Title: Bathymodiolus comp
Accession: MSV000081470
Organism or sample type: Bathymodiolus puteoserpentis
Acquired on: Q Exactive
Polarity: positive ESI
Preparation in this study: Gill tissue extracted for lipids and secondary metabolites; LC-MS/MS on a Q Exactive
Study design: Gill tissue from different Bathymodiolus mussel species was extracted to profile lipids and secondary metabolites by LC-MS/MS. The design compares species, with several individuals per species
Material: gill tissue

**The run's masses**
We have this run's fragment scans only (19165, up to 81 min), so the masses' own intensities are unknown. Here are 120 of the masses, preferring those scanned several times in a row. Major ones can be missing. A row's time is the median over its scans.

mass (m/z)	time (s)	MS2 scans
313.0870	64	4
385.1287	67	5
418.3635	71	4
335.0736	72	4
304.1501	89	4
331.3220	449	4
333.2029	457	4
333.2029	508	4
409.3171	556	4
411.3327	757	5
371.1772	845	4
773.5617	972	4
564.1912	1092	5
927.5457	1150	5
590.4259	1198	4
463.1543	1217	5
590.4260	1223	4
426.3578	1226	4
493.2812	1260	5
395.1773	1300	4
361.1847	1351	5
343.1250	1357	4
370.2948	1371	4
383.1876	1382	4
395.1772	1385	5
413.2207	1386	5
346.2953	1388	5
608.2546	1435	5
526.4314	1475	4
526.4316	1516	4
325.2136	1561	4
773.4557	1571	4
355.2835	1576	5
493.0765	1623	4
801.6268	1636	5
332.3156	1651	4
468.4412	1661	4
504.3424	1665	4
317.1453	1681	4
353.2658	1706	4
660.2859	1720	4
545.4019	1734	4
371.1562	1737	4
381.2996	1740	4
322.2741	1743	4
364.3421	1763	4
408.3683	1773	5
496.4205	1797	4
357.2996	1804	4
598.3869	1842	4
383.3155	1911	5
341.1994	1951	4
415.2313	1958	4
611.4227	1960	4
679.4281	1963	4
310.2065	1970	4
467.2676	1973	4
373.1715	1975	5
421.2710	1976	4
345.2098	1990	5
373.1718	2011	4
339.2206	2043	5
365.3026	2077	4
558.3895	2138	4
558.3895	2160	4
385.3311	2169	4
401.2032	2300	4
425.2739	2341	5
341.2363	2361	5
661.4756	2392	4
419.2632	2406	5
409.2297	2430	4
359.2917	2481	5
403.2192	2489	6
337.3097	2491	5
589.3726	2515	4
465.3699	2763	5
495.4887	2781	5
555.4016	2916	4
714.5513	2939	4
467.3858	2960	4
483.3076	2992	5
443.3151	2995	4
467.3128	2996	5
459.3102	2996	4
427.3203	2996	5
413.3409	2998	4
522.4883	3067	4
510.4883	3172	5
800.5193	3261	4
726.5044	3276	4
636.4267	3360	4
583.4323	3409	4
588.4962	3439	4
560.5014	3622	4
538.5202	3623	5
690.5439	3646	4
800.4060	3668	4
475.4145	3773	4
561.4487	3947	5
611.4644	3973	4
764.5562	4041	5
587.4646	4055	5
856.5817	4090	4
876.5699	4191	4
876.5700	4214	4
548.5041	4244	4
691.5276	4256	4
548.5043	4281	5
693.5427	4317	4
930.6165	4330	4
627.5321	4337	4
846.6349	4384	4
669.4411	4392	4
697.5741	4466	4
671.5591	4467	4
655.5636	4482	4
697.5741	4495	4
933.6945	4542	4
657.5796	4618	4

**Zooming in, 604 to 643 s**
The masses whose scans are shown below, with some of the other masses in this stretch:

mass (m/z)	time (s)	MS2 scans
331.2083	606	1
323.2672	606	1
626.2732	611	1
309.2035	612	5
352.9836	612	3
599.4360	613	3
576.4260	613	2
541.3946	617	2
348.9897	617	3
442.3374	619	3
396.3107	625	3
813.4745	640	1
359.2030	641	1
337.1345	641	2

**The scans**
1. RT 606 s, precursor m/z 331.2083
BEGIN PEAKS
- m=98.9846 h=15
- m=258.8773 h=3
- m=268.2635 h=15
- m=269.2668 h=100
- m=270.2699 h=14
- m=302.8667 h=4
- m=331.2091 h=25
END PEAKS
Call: The ion is C15H32NaO6+. Another ion of the same compound would help confirm this. Some main peaks are unassigned, so the spectrum may be mixed.

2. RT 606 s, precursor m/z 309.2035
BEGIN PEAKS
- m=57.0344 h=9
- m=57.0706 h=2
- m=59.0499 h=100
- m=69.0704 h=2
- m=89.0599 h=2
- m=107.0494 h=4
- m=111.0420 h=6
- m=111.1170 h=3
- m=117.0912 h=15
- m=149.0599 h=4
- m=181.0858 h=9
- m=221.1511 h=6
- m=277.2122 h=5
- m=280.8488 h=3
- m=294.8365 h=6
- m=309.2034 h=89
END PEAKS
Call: [M+Na]+ of C16H30O4; best candidate, uncertain: 2,2,4-Trimethyl-1,3-pentadienol diisobutyrate, CC(C)C(=O)OCC(C)(C)C(OC(=O)C(C)C)C(C)C.
Structure candidates for C16H30O4 [M+Na]+, most likely first:
- 2,2,4-Trimethyl-1,3-pentadienol diisobutyrate, CC(C)C(=O)OCC(C)(C)C(OC(=O)C(C)C)C(C)C 52%
- none of these 48%
Assigned peaks:
- 309.2034 C16H30NaO4+ precursor
- 221.1511 C12H22NaO2+ loss of C4H8O2
- 117.0912 C6H13O2+ loss of C10H17NaO2
- 111.0420 C4H8NaO2+ loss of C12H22O2
- 59.0499 C3H7O+
- 57.0344 C3H5O+

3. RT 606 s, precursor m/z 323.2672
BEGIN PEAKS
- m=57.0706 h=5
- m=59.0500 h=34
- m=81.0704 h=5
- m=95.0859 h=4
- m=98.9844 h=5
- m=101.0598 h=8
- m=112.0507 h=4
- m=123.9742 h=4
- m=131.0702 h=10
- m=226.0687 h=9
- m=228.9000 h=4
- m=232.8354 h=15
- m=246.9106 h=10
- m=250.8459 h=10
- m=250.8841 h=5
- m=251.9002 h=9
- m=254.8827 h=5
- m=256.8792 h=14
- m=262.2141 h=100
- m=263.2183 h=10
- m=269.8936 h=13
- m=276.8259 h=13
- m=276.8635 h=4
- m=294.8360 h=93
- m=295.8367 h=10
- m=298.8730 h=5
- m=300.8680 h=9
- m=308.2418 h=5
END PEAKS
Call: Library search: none. No formula scored well. Small ions: 101.0598 C5H9O2+.

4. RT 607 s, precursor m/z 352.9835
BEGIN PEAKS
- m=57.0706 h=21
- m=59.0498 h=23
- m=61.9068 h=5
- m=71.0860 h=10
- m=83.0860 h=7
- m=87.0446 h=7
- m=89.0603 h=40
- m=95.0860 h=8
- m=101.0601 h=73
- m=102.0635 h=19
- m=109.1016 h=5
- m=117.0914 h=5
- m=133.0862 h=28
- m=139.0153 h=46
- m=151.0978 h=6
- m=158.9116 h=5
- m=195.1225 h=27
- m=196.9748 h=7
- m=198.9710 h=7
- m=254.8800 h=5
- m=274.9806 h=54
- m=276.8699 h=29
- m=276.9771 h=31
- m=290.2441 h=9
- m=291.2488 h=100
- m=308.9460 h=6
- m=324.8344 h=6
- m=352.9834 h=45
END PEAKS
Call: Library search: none. No formula scored well. Small ions: 133.0862 C6H13O3+, 117.0914 C6H13O2+, 109.1016 C8H13+, 101.0601 C5H9O2+, 95.0860 C7H11+, 89.0603 C4H9O2+, 87.0446 C4H7O2+, 83.0860 C6H11+, 71.0860 C5H11+, 59.0498 C3H7O+, 57.0706 C4H9+.

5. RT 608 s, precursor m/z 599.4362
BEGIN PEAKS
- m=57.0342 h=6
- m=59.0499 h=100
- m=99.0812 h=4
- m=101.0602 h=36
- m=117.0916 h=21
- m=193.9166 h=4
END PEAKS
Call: [M+H]+ of C30H62O11; a weak lead is CC(O)COC(C)COC(C)COC(C)COC(C)COCC(C)OCC(C)OCC(C)OCC(C)OCC(C)O or something close to it. Class: Organooxygen compounds.
Assigned peaks:
- 117.0916 C6H13O2+
- 101.0602 C5H9O2+
- 99.0812 C6H11O+
- 59.0499 C3H7O+
- 57.0342 C3H5O+

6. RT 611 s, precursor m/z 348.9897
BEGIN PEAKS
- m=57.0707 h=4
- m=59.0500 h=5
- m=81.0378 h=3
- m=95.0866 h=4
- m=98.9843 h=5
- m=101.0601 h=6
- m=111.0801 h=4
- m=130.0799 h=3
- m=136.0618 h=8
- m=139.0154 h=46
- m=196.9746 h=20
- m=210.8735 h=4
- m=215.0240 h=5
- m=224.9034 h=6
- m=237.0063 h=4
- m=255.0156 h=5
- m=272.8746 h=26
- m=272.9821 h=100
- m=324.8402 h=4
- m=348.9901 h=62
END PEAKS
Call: [M+Na]+ of C9H18Cl3O4P; probably Tris(1-chloro-2-propyl)phosphate, CC(CCl)OP(=O)(OC(C)CCl)OC(C)CCl or a near isomer. Class: Organic phosphoric acids and derivatives.
Structure candidates for C9H18Cl3O4P [M+Na]+, most likely first:
- Tris(1-chloro-2-propyl)phosphate, CC(CCl)OP(=O)(OC(C)CCl)OC(C)CCl 46%
- Tris(3-chloropropyl) phosphate, O=P(OCCCCl)(OCCCCl)OCCCCl 9%
- Tris(2-chloropropyl) phosphate, CC(Cl)COP(=O)(OCC(C)Cl)OCC(C)Cl 6%
- bis(1-chloropropan-2-yl) 2-chloropropyl phosphate, CC(Cl)COP(=O)(OC(C)CCl)OC(C)CCl 5%
- none of these 34%
Assigned peaks:
- 348.9901 C9H18Cl3NaO4P+ precursor
- 224.9034 C3H5Cl3O3P+ loss of C6H13NaO
- 111.0801 C7H11O+
- 59.0500 C3H7O+

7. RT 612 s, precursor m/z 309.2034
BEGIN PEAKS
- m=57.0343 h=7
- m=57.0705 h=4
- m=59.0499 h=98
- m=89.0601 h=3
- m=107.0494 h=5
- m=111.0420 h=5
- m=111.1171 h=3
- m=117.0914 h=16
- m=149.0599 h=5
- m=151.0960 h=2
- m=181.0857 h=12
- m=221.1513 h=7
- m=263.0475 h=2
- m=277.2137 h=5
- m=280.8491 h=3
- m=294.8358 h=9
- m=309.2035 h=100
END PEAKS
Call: [M+Na]+ of C16H30O4; best candidate, uncertain: 2,2,4-Trimethyl-1,3-pentadienol diisobutyrate, CC(C)C(=O)OCC(C)(C)C(OC(=O)C(C)C)C(C)C.
Structure candidates for C16H30O4 [M+Na]+, most likely first:
- 2,2,4-Trimethyl-1,3-pentadienol diisobutyrate, CC(C)C(=O)OCC(C)(C)C(OC(=O)C(C)C)C(C)C 52%
- none of these 48%
Assigned peaks:
- 309.2035 C16H30NaO4+ precursor
- 221.1513 C12H22NaO2+ loss of C4H8O2
- 117.0914 C6H13O2+ loss of C10H17NaO2
- 111.0420 C4H8NaO2+ loss of C12H22O2
- 107.0494 C7H7O+
- 59.0499 C3H7O+
- 57.0343 C3H5O+

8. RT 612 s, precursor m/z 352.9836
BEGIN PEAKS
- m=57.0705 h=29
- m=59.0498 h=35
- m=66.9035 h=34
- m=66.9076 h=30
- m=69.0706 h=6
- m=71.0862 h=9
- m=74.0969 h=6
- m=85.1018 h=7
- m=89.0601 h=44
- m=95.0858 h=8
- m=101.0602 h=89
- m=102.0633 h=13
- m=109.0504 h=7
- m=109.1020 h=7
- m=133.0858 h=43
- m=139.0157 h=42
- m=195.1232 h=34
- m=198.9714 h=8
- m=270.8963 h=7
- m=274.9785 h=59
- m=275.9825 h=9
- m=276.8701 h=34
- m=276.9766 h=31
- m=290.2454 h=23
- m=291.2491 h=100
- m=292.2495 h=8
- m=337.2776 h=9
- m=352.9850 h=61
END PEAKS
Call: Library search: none. No formula scored well. Small ions: 133.0858 C6H13O3+, 109.1020 C8H13+, 109.0504 C3H9O4+, 101.0602 C5H9O2+, 95.0858 C7H11+, 89.0601 C4H9O2+, 85.1018 C6H13+, 74.0969 C4H12N+, 71.0862 C5H11+, 69.0706 C5H9+, 59.0498 C3H7O+, 57.0705 C4H9+.

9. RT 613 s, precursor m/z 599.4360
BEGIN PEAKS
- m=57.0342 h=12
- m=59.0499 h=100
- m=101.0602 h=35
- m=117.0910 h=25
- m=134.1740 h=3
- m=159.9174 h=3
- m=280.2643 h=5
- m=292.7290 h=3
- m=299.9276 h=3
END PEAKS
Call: [M+H]+ of C30H62O11; a weak lead is CC(O)COC(C)COC(C)COC(C)COC(C)COCC(C)OCC(C)OCC(C)OCC(C)OCC(C)O or something close to it. Class: Organooxygen compounds.
Assigned peaks:
- 117.0910 C6H13O2+
- 101.0602 C5H9O2+
- 59.0499 C3H7O+
- 57.0342 C3H5O+

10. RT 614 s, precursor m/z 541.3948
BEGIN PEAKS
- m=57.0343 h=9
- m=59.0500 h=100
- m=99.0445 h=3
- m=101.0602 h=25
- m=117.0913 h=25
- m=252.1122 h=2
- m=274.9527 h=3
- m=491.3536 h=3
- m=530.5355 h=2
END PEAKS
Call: Likely PPG (9), CC(O)COC(C)COC(C)COC(C)COC(C)COC(C)COC(C)COC(C)COC(C)CO (C27H56O10, [M+H]+). Class: Organooxygen compounds.
Structure candidates for C27H56O10 [M+H]+, most likely first:
- PPG (9), CC(O)COC(C)COC(C)COC(C)COC(C)COC(C)COC(C)COC(C)COC(C)CO 71%
- none of these 29%
Assigned peaks:
- 117.0913 C6H13O2+
- 101.0602 C5H9O2+
- 59.0500 C3H7O+
- 57.0343 C3H5O+

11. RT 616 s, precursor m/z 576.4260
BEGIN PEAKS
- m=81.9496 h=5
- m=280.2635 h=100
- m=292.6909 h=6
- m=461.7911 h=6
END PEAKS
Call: Ion formula probably C34H58NO6+.
Assigned peaks:
- 280.2635 C18H34NO+

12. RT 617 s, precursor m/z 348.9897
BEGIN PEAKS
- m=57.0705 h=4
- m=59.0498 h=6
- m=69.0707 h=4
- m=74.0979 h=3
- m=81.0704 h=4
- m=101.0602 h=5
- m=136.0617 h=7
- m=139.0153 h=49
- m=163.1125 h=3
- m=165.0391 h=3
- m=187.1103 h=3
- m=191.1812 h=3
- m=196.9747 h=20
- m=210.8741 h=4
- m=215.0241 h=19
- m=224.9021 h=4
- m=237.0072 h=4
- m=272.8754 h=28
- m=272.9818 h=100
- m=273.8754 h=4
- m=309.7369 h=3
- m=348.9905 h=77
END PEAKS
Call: The ion is C9H18Cl3NaO4P+.

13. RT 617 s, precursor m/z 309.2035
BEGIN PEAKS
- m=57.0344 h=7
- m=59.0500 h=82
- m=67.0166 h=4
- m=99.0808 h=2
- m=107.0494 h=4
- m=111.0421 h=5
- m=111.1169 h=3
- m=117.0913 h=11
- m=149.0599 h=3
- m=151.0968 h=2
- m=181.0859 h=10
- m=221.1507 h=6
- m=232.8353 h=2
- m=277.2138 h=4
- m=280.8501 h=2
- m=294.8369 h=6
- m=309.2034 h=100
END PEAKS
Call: [M+Na]+ of C16H30O4; best candidate, uncertain: 2,2,4-Trimethyl-1,3-pentadienol diisobutyrate, CC(C)C(=O)OCC(C)(C)C(OC(=O)C(C)C)C(C)C.
Structure candidates for C16H30O4 [M+Na]+, most likely first:
- 2,2,4-Trimethyl-1,3-pentadienol diisobutyrate, CC(C)C(=O)OCC(C)(C)C(OC(=O)C(C)C)C(C)C 52%
- none of these 48%
Assigned peaks:
- 309.2034 C16H30NaO4+ precursor
- 117.0913 C6H13O2+ loss of C10H17NaO2
- 111.0421 C4H8NaO2+ loss of C12H22O2
- 107.0494 C7H7O+
- 67.0166 C2H4NaO+
- 59.0500 C3H7O+
- 57.0344 C3H5O+

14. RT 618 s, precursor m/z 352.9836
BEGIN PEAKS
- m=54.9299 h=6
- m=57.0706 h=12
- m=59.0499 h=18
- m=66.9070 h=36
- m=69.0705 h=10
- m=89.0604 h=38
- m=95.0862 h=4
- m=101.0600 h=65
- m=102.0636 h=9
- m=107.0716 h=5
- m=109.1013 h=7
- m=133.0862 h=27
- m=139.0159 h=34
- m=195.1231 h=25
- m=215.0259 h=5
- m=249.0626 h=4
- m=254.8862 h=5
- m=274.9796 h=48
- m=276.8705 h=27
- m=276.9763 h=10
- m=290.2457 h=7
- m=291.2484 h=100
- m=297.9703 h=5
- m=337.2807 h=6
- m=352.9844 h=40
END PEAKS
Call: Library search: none. No formula scored well. Small ions: 133.0862 C6H13O3+, 109.1013 C8H13+, 101.0600 C5H9O2+, 89.0604 C4H9O2+, 69.0705 C5H9+, 57.0706 C4H9+.

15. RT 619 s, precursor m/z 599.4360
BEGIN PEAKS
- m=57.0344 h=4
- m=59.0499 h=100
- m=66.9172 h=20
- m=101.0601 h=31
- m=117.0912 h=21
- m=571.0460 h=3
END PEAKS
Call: [M+H]+ of C30H62O11; a weak lead is CC(O)COC(C)COC(C)COC(C)COC(C)COCC(C)OCC(C)OCC(C)OCC(C)OCC(C)O or something close to it. Class: Organooxygen compounds.
Assigned peaks:
- 117.0912 C6H13O2+
- 101.0601 C5H9O2+
- 59.0499 C3H7O+
- 57.0344 C3H5O+

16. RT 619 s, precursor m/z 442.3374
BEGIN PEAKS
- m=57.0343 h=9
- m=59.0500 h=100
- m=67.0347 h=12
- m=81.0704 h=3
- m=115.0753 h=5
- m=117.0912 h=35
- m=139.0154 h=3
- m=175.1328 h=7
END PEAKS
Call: Likely PPG (7), CC(O)COC(C)COC(C)COC(C)COC(C)COC(C)COC(C)CO (C21H44O8, [M+NH4]+). Class: Organooxygen compounds.
Structure candidates for C21H44O8 [M+NH4]+, most likely first:
- PPG (7), CC(O)COC(C)COC(C)COC(C)COC(C)COC(C)COC(C)CO 83%
- CC(O)COCC(C)OCC(C)OCC(C)OCC(C)OCC(C)OCC(C)O 3%
- none of these 14%
Assigned peaks:
- 175.1328 C9H19O3+
- 117.0912 C6H13O2+
- 115.0753 C6H11O2+
- 59.0500 C3H7O+
- 57.0343 C3H5O+

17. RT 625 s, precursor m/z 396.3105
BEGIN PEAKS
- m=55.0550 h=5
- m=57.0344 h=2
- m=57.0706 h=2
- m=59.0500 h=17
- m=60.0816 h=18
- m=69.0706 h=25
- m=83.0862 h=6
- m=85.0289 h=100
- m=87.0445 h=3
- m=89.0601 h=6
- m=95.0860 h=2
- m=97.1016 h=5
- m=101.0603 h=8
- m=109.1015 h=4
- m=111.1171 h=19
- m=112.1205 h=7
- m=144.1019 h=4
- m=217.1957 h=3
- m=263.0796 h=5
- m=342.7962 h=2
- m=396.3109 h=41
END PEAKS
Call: The ion is C23H42NO4+. Class: Fatty Acyls.
Assigned peaks:
- 396.3109 C23H42NO4+ precursor
- 111.1171 C8H15+
- 109.1015 C8H13+
- 101.0603 C5H9O2+
- 97.1016 C7H13+
- 85.0289 C4H5O2+
- 83.0862 C6H11+
- 69.0706 C5H9+
- 60.0816 C3H10N+
- 59.0500 C3H7O+
- 55.0550 C4H7+

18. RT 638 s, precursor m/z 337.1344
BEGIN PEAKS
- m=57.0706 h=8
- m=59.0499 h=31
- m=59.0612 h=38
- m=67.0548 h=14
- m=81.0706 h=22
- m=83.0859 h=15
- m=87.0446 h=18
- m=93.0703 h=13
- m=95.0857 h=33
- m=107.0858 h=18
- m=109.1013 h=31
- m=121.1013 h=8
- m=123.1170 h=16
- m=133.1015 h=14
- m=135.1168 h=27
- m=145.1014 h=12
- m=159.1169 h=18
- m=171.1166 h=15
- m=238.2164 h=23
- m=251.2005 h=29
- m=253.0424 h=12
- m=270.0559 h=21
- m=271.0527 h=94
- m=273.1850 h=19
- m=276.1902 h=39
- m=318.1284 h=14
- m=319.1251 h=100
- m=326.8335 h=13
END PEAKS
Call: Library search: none. No formula scored well. Mass differences fit H2O to 319.1251. Small ions: 159.1169 C12H15+, 145.1014 C11H13+, 135.1168 C10H15+, 133.1015 C10H13+, 123.1170 C9H15+, 121.1013 C9H13+, 109.1013 C8H13+, 107.0858 C8H11+, 95.0857 C7H11+, 93.0703 C7H9+, 87.0446 C4H7O2+, 83.0859 C6H11+, 81.0706 C6H9+, 67.0548 C5H7+, 57.0706 C4H9+.

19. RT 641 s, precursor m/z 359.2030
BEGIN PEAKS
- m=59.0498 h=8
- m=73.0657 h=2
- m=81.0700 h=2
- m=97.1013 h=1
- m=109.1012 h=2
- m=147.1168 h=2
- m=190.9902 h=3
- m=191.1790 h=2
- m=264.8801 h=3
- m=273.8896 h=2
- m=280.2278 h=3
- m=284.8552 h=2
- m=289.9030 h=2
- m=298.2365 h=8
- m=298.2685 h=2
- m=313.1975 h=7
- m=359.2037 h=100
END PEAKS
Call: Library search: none. No formula scored well. Mass differences fit CH2O2 to 313.1975. Small ions: 147.1168 C11H15+, 109.1012 C8H13+, 97.1013 C7H13+, 81.0700 C6H9+, 59.0498 C3H7O+.

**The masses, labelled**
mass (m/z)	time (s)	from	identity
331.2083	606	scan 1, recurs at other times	probably C15H32NaO6+ (the spectrum may be mixed) (perhaps background, or a peak's tail)
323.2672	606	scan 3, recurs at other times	not assigned (perhaps background, or a peak's tail)
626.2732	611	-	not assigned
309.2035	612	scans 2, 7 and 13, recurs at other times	tentatively 2,2,4-Trimethyl-1,3-pentadienol diisobutyrate, C16H30O4 [M+Na]+, usually a lab contaminant (perhaps background, or a peak's tail)
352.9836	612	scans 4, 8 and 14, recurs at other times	not assigned (perhaps background, or a peak's tail)
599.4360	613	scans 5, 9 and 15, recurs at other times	tentatively CC(O)COC(C)COC(C)COC(C)COC(C)COCC(C)OCC(C)OCC(C)OCC(C)OCC(C)O or an isomer, C30H62O11 [M+H]+, usually a lab contaminant (perhaps background, or a peak's tail)
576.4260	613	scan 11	tentatively C34H58NO6+
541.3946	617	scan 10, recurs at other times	likely PPG (9), C27H56O10 [M+H]+, usually a lab contaminant (perhaps background, or a peak's tail)
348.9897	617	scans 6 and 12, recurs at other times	likely Tris(1-chloro-2-propyl)phosphate or an isomer, C9H18Cl3O4P [M+Na]+, usually a lab contaminant (perhaps background, or a peak's tail)
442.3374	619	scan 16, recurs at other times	likely PPG (7), C21H44O8 [M+NH4]+, usually a lab contaminant (perhaps background, or a peak's tail)
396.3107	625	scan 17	C23H42NO4+
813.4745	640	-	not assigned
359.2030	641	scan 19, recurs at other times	not assigned (perhaps background, or a peak's tail)
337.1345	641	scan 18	not assigned